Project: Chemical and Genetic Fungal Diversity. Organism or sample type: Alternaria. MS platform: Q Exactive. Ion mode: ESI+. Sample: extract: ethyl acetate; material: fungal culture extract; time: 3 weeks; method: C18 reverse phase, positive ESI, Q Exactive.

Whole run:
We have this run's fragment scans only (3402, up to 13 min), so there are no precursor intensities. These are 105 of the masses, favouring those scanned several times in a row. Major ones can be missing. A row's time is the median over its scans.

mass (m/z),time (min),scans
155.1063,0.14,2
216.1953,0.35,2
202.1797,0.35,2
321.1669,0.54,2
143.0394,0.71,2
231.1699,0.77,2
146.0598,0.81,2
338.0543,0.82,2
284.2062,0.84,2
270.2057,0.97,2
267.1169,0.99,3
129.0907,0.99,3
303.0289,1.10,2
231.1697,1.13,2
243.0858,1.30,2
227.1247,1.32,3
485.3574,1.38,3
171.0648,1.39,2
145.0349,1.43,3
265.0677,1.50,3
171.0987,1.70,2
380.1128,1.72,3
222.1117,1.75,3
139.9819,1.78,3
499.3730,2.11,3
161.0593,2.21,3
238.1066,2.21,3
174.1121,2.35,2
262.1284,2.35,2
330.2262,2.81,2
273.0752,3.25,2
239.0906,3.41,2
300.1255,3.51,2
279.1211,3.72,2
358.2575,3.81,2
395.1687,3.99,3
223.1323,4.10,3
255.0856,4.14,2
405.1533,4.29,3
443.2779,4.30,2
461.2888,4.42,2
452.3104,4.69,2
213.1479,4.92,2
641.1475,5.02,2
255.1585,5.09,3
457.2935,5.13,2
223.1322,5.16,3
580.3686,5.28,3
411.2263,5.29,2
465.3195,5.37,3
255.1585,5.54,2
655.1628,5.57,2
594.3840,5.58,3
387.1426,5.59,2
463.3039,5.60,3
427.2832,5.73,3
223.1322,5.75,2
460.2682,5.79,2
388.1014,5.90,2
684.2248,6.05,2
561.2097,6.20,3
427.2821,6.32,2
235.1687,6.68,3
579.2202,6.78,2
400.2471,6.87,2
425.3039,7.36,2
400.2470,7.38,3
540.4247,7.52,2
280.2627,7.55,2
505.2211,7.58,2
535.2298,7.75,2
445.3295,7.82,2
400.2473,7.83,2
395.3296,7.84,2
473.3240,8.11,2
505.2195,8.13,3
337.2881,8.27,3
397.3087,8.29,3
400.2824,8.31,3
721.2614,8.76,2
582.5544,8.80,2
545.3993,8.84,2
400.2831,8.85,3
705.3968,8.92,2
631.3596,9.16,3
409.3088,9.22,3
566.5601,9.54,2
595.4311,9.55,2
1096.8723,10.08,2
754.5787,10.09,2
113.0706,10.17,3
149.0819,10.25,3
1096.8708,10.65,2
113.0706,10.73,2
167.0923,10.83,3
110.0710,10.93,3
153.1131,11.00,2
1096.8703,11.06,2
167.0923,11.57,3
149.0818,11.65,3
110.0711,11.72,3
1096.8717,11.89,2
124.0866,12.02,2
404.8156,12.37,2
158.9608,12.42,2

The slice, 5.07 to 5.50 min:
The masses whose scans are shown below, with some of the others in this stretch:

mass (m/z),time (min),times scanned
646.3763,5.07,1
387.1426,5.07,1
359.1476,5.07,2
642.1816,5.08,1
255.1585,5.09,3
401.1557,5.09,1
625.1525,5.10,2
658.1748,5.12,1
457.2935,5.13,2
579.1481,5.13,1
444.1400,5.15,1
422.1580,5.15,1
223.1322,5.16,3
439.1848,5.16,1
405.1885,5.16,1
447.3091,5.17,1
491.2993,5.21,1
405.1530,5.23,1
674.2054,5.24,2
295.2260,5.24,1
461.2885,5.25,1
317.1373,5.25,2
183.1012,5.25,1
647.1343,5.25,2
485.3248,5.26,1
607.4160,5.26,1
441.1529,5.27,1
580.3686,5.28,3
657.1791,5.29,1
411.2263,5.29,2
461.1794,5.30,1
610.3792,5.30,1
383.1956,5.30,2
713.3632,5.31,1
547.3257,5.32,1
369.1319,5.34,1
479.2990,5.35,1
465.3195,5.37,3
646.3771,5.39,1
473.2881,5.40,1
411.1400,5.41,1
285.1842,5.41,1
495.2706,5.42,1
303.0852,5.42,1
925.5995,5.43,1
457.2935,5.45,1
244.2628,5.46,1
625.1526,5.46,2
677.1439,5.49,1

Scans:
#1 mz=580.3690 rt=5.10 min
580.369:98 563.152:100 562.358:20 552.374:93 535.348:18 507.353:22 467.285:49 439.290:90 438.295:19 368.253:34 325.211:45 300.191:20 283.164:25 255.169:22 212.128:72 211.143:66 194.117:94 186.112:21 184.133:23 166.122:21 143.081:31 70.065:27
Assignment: Ion C29H50N5O7+, likely [M+H]+ of C29H49N5O7; structure open.
Assigned peaks: 580.369: precursor; 562.358: C29H48N5O6+ loss of H2O; 552.374: C28H50N5O6+ loss of CO; 535.348: C28H47N4O6+ loss of CH3NO; 507.353: C27H47N4O5+ loss of C2H3NO2; 467.285: C23H39N4O6+; 439.290: C22H39N4O5+; 438.295: C23H40N3O5+; 368.253: C19H34N3O4+; 325.211: C17H29N2O4+; 300.191: C14H26N3O4+; 283.164: C14H23N2O4+; 255.169: C13H23N2O3+; 212.128: C11H18NO3+; 211.143: C11H19N2O2+; 194.117: C11H16NO2+; 186.112: C9H16NO3+; 184.133: C10H18NO2+; 166.122: C10H16NO+; 143.081: C6H11N2O2+; 70.065: C4H8N+

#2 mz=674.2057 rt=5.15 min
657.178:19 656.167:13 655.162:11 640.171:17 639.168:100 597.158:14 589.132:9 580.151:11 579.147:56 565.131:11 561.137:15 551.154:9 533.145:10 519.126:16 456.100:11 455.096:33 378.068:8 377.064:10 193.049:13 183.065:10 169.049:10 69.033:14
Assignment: Ion C32H36NO15+, likely [M+NH4]+ of C32H32O15; structure open.
Assigned peaks: 657.178: C32H33O15+ loss of NH3; 639.168: C32H31O14+ loss of H2O + NH3; 597.158: C30H29O13+ loss of C2H7NO2; 589.132: C31H25O12+; 579.147: C30H27O12+; 565.131: C29H25O12+; 561.137: C30H25O11+; 551.154: C29H27O11+; 533.145: C29H25O10+; 455.096: C23H19O10+; 377.064: C21H13O7+; 193.049: C10H9O4+; 183.065: C9H11O4+; 169.049: C8H9O4+; 69.033: C4H5O+

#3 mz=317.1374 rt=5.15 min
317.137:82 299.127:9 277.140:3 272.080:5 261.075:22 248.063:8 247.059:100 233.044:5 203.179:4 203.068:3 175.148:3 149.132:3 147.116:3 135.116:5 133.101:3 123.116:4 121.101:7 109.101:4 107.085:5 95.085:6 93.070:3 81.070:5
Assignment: Ion formula C18H21O5+; adduct and structure open.
Assigned peaks: 317.137: precursor; 299.127: C18H19O4+ loss of H2O; 261.075: C14H13O5+ loss of C4H8; 247.059: C13H11O5+ loss of C5H10; 233.044: C12H9O5+ loss of C6H12; 135.116: C10H15+; 123.116: C9H15+; 121.101: C9H13+; 109.101: C8H13+; 107.085: C8H11+; 95.085: C7H11+; 81.070: C6H9+

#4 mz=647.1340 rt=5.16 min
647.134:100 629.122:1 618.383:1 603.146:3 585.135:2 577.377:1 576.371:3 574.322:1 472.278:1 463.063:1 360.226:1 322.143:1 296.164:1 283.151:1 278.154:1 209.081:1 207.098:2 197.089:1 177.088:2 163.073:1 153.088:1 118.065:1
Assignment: Best ion formula, uncertain: C31H28NaO14+. This scan alone may not settle the call.

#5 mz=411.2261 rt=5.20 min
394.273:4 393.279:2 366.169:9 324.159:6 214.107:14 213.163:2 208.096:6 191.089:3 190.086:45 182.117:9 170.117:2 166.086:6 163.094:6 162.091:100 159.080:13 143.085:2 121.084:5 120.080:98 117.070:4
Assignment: Ion formula C24H31N2O4+; adduct and structure open. Likely class: Carboxylic acids and derivatives.
Assigned peaks: 366.169: C22H24NO4+ loss of C2H7N; 324.159: C20H22NO3+ loss of C4H9NO; 214.107: C10H16NO4+; 208.096: C11H14NO3+; 190.086: C11H12NO2+; 182.117: C10H16NO2+; 166.086: C9H12NO2+; 162.091: C10H12NO+; 159.080: C11H11O+; 120.080: C8H10N+

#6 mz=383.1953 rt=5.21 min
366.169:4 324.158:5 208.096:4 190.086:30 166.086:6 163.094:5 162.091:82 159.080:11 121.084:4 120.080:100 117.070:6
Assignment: Ion C22H27N2O4+, likely [M+NH4]+ of C22H23NO4; structure open.
Assigned peaks: 366.169: C22H24NO4+ loss of NH3; 324.158: C20H22NO3+ loss of C2H5NO; 190.086: C11H12NO2+; 166.086: C9H12NO2+; 162.091: C10H12NO+; 159.080: C11H11O+; 120.080: C8H10N+; 117.070: C9H9+

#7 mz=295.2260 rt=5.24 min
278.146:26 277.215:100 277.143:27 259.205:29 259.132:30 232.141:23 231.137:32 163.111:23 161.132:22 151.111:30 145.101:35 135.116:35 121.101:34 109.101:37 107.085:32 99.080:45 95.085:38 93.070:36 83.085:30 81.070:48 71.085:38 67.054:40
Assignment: Ion C18H31O3+, likely [M+H]+ of C18H30O3; structure open.
Assigned peaks: 277.215: C18H29O2+ loss of H2O; 259.205: C18H27O+ loss of 2 H2O; 163.111: C11H15O+; 161.132: C12H17+; 151.111: C10H15O+; 145.101: C11H13+; 135.116: C10H15+; 121.101: C9H13+; 109.101: C8H13+; 107.085: C8H11+; 99.080: C6H11O+; 95.085: C7H11+; 93.070: C7H9+; 83.085: C6H11+; 81.070: C6H9+; 71.085: C5H11+; 67.054: C5H7+

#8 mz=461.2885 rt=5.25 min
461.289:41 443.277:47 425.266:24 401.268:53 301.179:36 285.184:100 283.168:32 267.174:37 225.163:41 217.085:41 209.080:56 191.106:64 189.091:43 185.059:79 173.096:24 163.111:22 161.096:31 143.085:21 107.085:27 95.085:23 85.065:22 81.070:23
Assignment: Ion formula C27H41O6+; adduct and structure open.
Assigned peaks: 461.289: precursor; 443.277: C27H39O5+ loss of H2O; 401.268: C25H37O4+ loss of C2H4O2; 301.179: C19H25O3+; 285.184: C19H25O2+; 283.168: C19H23O2+; 267.174: C19H23O+; 225.163: C17H21+; 217.085: C13H13O3+; 209.080: C11H13O4+; 191.106: C12H15O2+; 189.091: C12H13O2+; 185.059: C12H9O2+; 173.096: C12H13O+; 163.111: C11H15O+; 161.096: C11H13O+; 143.085: C11H11+; 107.085: C8H11+; 95.085: C7H11+; 85.065: C5H9O+; 81.070: C6H9+

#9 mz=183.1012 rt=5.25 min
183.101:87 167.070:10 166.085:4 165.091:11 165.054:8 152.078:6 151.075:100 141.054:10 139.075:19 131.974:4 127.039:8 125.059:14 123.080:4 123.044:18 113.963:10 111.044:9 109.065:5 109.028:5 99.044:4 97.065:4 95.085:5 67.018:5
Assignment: Ion formula C10H15O3+; adduct and structure open.
Assigned peaks: 183.101: precursor; 167.070: C9H11O3+ loss of CH4; 165.091: C10H13O2+ loss of H2O; 151.075: C9H11O2+ loss of CH4O; 141.054: C7H9O3+ loss of C3H6; 139.075: C8H11O2+ loss of C2H4O; 127.039: C6H7O3+ loss of C4H8; 125.059: C7H9O2+ loss of C3H6O; 123.080: C8H11O+ loss of C2H4O2; 123.044: C7H7O2+ loss of C3H8O; 111.044: C6H7O2+ loss of C4H8O; 109.065: C7H9O+ loss of C3H6O2; 109.028: C6H5O2+ loss of C4H10O; 99.044: C5H7O2+ loss of C5H8O; 97.065: C6H9O+ loss of C4H6O2; 95.085: C7H11+ loss of C3H4O3; 67.018: C4H3O+

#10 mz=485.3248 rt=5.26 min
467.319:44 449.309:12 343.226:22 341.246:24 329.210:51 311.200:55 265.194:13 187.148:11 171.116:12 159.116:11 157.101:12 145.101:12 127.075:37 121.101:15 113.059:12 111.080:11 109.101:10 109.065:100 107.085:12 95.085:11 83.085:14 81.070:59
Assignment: Ion formula C30H45O5+; adduct and structure open.
Assigned peaks: 343.226: C22H31O3+; 341.246: C23H33O2+; 329.210: C21H29O3+; 311.200: C21H27O2+; 265.194: C20H25+; 187.148: C14H19+; 171.116: C13H15+; 159.116: C12H15+; 157.101: C12H13+; 145.101: C11H13+; 127.075: C7H11O2+; 121.101: C9H13+; 113.059: C6H9O2+; 111.080: C7H11O+; 109.101: C8H13+; 109.065: C7H9O+; 107.085: C8H11+; 95.085: C7H11+; 83.085: C6H11+; 81.070: C6H9+

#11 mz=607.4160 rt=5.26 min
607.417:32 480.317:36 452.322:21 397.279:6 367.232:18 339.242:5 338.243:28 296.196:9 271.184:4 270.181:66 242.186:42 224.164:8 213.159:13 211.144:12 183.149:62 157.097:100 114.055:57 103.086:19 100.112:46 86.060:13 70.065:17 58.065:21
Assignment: Ion C31H55N6O6+, likely [M+H]+ of C31H54N6O6; structure open.
Assigned peaks: 607.417: precursor; 480.317: C24H42N5O5+; 452.322: C23H42N5O4+; 397.279: C20H37N4O4+; 367.232: C18H31N4O4+; 339.242: C22H31N2O+; 338.243: C18H32N3O3+; 296.196: C15H26N3O3+; 270.181: C13H24N3O3+; 242.186: C12H24N3O2+; 224.164: C13H22NO2+; 213.159: C11H21N2O2+; 211.144: C11H19N2O2+; 183.149: C10H19N2O+; 157.097: C7H13N2O2+; 114.055: C5H8NO2+; 103.086: C4H11N2O+; 100.112: C6H14N+; 86.060: C4H8NO+; 70.065: C4H8N+; 58.065: C3H8N+

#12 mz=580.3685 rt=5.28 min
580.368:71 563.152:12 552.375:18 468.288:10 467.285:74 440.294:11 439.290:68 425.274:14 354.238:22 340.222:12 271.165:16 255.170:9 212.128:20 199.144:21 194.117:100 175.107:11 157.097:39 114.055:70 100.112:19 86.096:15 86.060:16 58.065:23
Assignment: C29H49N5O7, seen as [M+H]+. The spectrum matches destruxin B2, CC(C)CC1OC(=O)CCNC(=O)C(C)N(C)C(=O)C(C(C)C)N(C)C(=O)C(C(C)C)NC(=O)C2CCCN2C1=O (MSI level 2).
Assigned peaks: 580.368: precursor; 467.285: C23H39N4O6+; 439.290: C22H39N4O5+; 354.238: C18H32N3O4+; 340.222: C17H30N3O4+; 271.165: C13H23N2O4+; 255.170: C13H23N2O3+; 212.128: C11H18NO3+; 199.144: C10H19N2O2+; 194.117: C11H16NO2+; 175.107: C7H15N2O3+; 157.097: C7H13N2O2+; 114.055: C5H8NO2+; 86.096: C5H12N+; 86.060: C4H8NO+; 58.065: C3H8N+

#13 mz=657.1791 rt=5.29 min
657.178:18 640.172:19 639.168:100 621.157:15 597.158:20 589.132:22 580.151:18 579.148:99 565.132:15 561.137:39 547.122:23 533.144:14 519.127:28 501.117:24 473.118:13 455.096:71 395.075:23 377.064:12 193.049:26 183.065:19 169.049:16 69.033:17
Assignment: Elutes with scan 2, and the two masses fit one molecule, C32H32O15, as [M+NH4]+ there and [M+H]+ here. The ion is then C32H33O15+.
Assigned peaks: 657.178: precursor; 639.168: C32H31O14+ loss of H2O; 621.157: C32H29O13+ loss of 2 H2O; 597.158: C30H29O13+ loss of C2H4O2; 589.132: C31H25O12+; 579.148: C30H27O12+ loss of C2H6O3; 565.132: C29H25O12+ loss of C3H8O3; 561.137: C30H25O11+; 547.122: C29H23O11+; 533.144: C29H25O10+; 519.127: C28H23O10+; 455.096: C23H19O10+; 395.075: C21H15O8+; 377.064: C21H13O7+; 193.049: C10H9O4+; 183.065: C9H11O4+; 169.049: C8H9O4+; 69.033: C4H5O+
Chance of each structure for C32H32O15 [M+H]+: 0.11 COC(=O)C12Oc3ccc(-c4ccc5c(c4O)C(=O)C4(O)C(O)CC(C)C(O)C4(C(=O)OC)O5)c(O)c3C(O)=C1C(=O)CC(C)C2O; 0.03 COC(=O)C1(C(O)C(C)CC(=O)O)CC(=O)c2c(ccc(-c3ccc4c(c3O)C(=O)CC(C(=O)OC)(C3OC(=O)CC3C)O4)c2O)O1; 0.86 something else

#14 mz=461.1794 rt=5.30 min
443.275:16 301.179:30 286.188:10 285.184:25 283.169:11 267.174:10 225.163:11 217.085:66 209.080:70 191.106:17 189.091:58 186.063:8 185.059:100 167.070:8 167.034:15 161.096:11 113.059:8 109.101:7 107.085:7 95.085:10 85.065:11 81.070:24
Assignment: Best ion formula, uncertain: C24H29O9+.
Assigned peaks: 301.179: C19H25O3+; 285.184: C19H25O2+; 283.169: C19H23O2+; 267.174: C19H23O+; 225.163: C17H21+; 217.085: C13H13O3+; 209.080: C11H13O4+; 191.106: C12H15O2+; 189.091: C12H13O2+; 185.059: C12H9O2+; 167.070: C9H11O3+; 167.034: C8H7O4+; 161.096: C11H13O+; 113.059: C6H9O2+; 109.101: C8H13+; 107.085: C8H11+; 95.085: C7H11+; 85.065: C5H9O+; 81.070: C6H9+

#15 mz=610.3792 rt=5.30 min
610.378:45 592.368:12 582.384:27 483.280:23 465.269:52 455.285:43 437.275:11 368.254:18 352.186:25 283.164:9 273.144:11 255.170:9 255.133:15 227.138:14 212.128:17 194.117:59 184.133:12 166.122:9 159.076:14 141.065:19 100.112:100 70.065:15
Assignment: Ion C30H52N5O8+, likely [M+H]+ of C30H51N5O8; structure open. Likely class: Peptidomimetics.
Assigned peaks: 610.378: precursor; 592.368: C30H50N5O7+ loss of H2O; 582.384: C29H52N5O7+ loss of CO; 483.280: C23H39N4O7+; 465.269: C23H37N4O6+; 455.285: C22H39N4O6+; 437.275: C22H37N4O5+; 368.254: C19H34N3O4+; 352.186: C17H26N3O5+; 283.164: C14H23N2O4+; 273.144: C12H21N2O5+; 255.170: C13H23N2O3+; 255.133: C12H19N2O4+; 227.138: C11H19N2O3+; 212.128: C11H18NO3+; 194.117: C11H16NO2+; 184.133: C10H18NO2+; 166.122: C10H16NO+; 159.076: C6H11N2O3+; 141.065: C6H9N2O2+; 100.112: C6H14N+; 70.065: C4H8N+

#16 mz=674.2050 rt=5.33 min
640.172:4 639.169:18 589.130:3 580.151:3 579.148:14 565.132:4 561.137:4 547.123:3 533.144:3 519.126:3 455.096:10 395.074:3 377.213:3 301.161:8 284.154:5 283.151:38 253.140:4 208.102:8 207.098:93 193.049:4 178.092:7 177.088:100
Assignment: Ion formula C32H36NO15+; adduct and structure open. This scan alone may not settle the call. Much of the strong signal is not assigned to this ion.

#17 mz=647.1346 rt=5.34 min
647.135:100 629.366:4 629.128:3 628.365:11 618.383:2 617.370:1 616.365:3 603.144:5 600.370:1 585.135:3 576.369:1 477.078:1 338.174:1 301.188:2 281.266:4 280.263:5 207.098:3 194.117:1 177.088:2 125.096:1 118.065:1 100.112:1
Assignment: Best ion formula, uncertain: C31H28NaO14+.

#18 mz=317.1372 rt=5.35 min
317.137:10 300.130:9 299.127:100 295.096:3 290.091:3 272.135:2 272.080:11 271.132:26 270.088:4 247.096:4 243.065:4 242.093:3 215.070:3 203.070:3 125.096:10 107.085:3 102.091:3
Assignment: Ion C18H21O5+, likely [M+H]+ of C18H20O5; structure open.
Assigned peaks: 317.137: precursor; 299.127: C18H19O4+ loss of H2O; 271.132: C17H19O3+ loss of CH2O2; 125.096: C8H13O+

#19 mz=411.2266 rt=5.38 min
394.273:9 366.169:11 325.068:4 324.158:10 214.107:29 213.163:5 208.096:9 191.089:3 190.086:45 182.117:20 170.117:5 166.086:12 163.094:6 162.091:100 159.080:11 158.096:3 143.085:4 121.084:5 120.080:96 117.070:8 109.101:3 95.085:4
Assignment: Ion formula C24H31N2O4+; adduct and structure open. Likely class: Carboxylic acids and derivatives.
Assigned peaks: 366.169: C22H24NO4+ loss of C2H7N; 324.158: C20H22NO3+ loss of C4H9NO; 214.107: C10H16NO4+; 213.163: C16H21+; 208.096: C11H14NO3+; 190.086: C11H12NO2+; 182.117: C10H16NO2+; 170.117: C9H16NO2+; 166.086: C9H12NO2+; 162.091: C10H12NO+; 159.080: C11H11O+; 120.080: C8H10N+; 117.070: C9H9+

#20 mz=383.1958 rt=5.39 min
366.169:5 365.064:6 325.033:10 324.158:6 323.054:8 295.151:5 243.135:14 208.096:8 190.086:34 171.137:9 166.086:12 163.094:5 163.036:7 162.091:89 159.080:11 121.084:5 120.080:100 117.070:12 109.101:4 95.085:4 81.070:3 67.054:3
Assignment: Ion C22H27N2O4+, likely [M+NH4]+ of C22H23NO4; structure open.
Assigned peaks: 366.169: C22H24NO4+ loss of NH3; 324.158: C20H22NO3+ loss of C2H5NO; 208.096: C11H14NO3+; 190.086: C11H12NO2+; 171.137: C10H19O2+; 166.086: C9H12NO2+; 162.091: C10H12NO+; 159.080: C11H11O+; 120.080: C8H10N+; 117.070: C9H9+; 109.101: C8H13+; 95.085: C7H11+

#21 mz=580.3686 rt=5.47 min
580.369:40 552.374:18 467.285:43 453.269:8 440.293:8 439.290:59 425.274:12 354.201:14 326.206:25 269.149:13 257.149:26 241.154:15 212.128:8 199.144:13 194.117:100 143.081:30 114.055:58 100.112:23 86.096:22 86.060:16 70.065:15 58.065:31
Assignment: [M+H]+ of C29H49N5O7; a weak lead is CCC(C)C1NC(=O)C2CCCN2C(=O)C(C(C)C)OC(=O)CCNC(=O)C(C)N(C)C(=O)C(C(C)C)N(C)C1=O or something close to it.
Assigned peaks: 580.369: precursor; 552.374: C28H50N5O6+ loss of CO; 467.285: C23H39N4O6+; 453.269: C22H37N4O6+; 439.290: C22H39N4O5+; 425.274: C21H37N4O5+; 354.201: C17H28N3O5+; 326.206: C16H28N3O4+; 269.149: C13H21N2O4+; 257.149: C12H21N2O4+; 241.154: C12H21N2O3+; 212.128: C11H18NO3+; 199.144: C10H19N2O2+; 194.117: C11H16NO2+; 143.081: C6H11N2O2+; 114.055: C5H8NO2+; 100.112: C6H14N+; 86.096: C5H12N+; 86.060: C4H8NO+; 70.065: C4H8N+; 58.065: C3H8N+

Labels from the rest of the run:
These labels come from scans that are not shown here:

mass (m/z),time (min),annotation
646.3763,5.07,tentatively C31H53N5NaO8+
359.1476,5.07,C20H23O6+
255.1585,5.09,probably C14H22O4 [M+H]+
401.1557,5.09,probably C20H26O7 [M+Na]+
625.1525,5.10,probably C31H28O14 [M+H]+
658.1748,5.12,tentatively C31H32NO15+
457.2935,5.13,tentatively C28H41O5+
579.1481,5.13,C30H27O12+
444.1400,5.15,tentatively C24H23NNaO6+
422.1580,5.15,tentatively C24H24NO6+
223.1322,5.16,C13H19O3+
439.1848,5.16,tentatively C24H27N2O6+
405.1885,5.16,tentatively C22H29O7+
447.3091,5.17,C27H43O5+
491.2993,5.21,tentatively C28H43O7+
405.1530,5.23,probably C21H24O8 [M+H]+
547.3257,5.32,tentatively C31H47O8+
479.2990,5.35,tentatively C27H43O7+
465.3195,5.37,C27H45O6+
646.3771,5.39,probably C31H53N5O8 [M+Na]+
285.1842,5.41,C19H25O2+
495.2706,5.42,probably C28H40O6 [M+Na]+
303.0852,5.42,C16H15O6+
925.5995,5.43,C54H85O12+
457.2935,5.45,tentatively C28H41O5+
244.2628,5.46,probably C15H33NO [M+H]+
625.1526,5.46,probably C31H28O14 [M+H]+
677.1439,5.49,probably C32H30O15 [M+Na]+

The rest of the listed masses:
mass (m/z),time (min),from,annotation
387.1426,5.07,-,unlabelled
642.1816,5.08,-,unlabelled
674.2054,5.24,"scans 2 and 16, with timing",probably [M+NH4]+ of the molecule that gives 657.1791 (C32H32O15)
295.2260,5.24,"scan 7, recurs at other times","probably C18H30O3 [M+H]+ (perhaps background, or a peak's tail)"
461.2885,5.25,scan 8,C27H41O6+
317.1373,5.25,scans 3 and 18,probably C18H20O5 [M+H]+
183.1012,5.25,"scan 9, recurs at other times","C10H15O3+ (perhaps background, or a peak's tail)"
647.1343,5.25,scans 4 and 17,tentatively C31H28NaO14+
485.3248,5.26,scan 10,C30H45O5+
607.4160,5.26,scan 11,probably C31H54N6O6 [M+H]+
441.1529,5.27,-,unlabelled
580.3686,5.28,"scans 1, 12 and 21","putatively destruxin B2, C29H49N5O7 [M+H]+"
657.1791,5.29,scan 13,probably C32H32O15 [M+H]+
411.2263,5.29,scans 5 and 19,C24H31N2O4+
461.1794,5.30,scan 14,tentatively C24H29O9+
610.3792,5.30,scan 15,probably C30H51N5O8 [M+H]+
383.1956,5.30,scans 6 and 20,probably C22H23NO4 [M+NH4]+
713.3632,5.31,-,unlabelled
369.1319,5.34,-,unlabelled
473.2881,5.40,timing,probably [M+H]+ of the molecule that gives 495.2706 (C28H40O6)
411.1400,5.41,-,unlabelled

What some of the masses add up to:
- At 5.29 min, 2 masses probably come from one molecule, C32H32O15: 657.1791 [M+H]+ and 674.2054 [M+NH4]+.
- At 5.42 min, 2 masses probably come from one molecule, C28H40O6: 495.2706 [M+Na]+ and 473.2881 [M+H]+.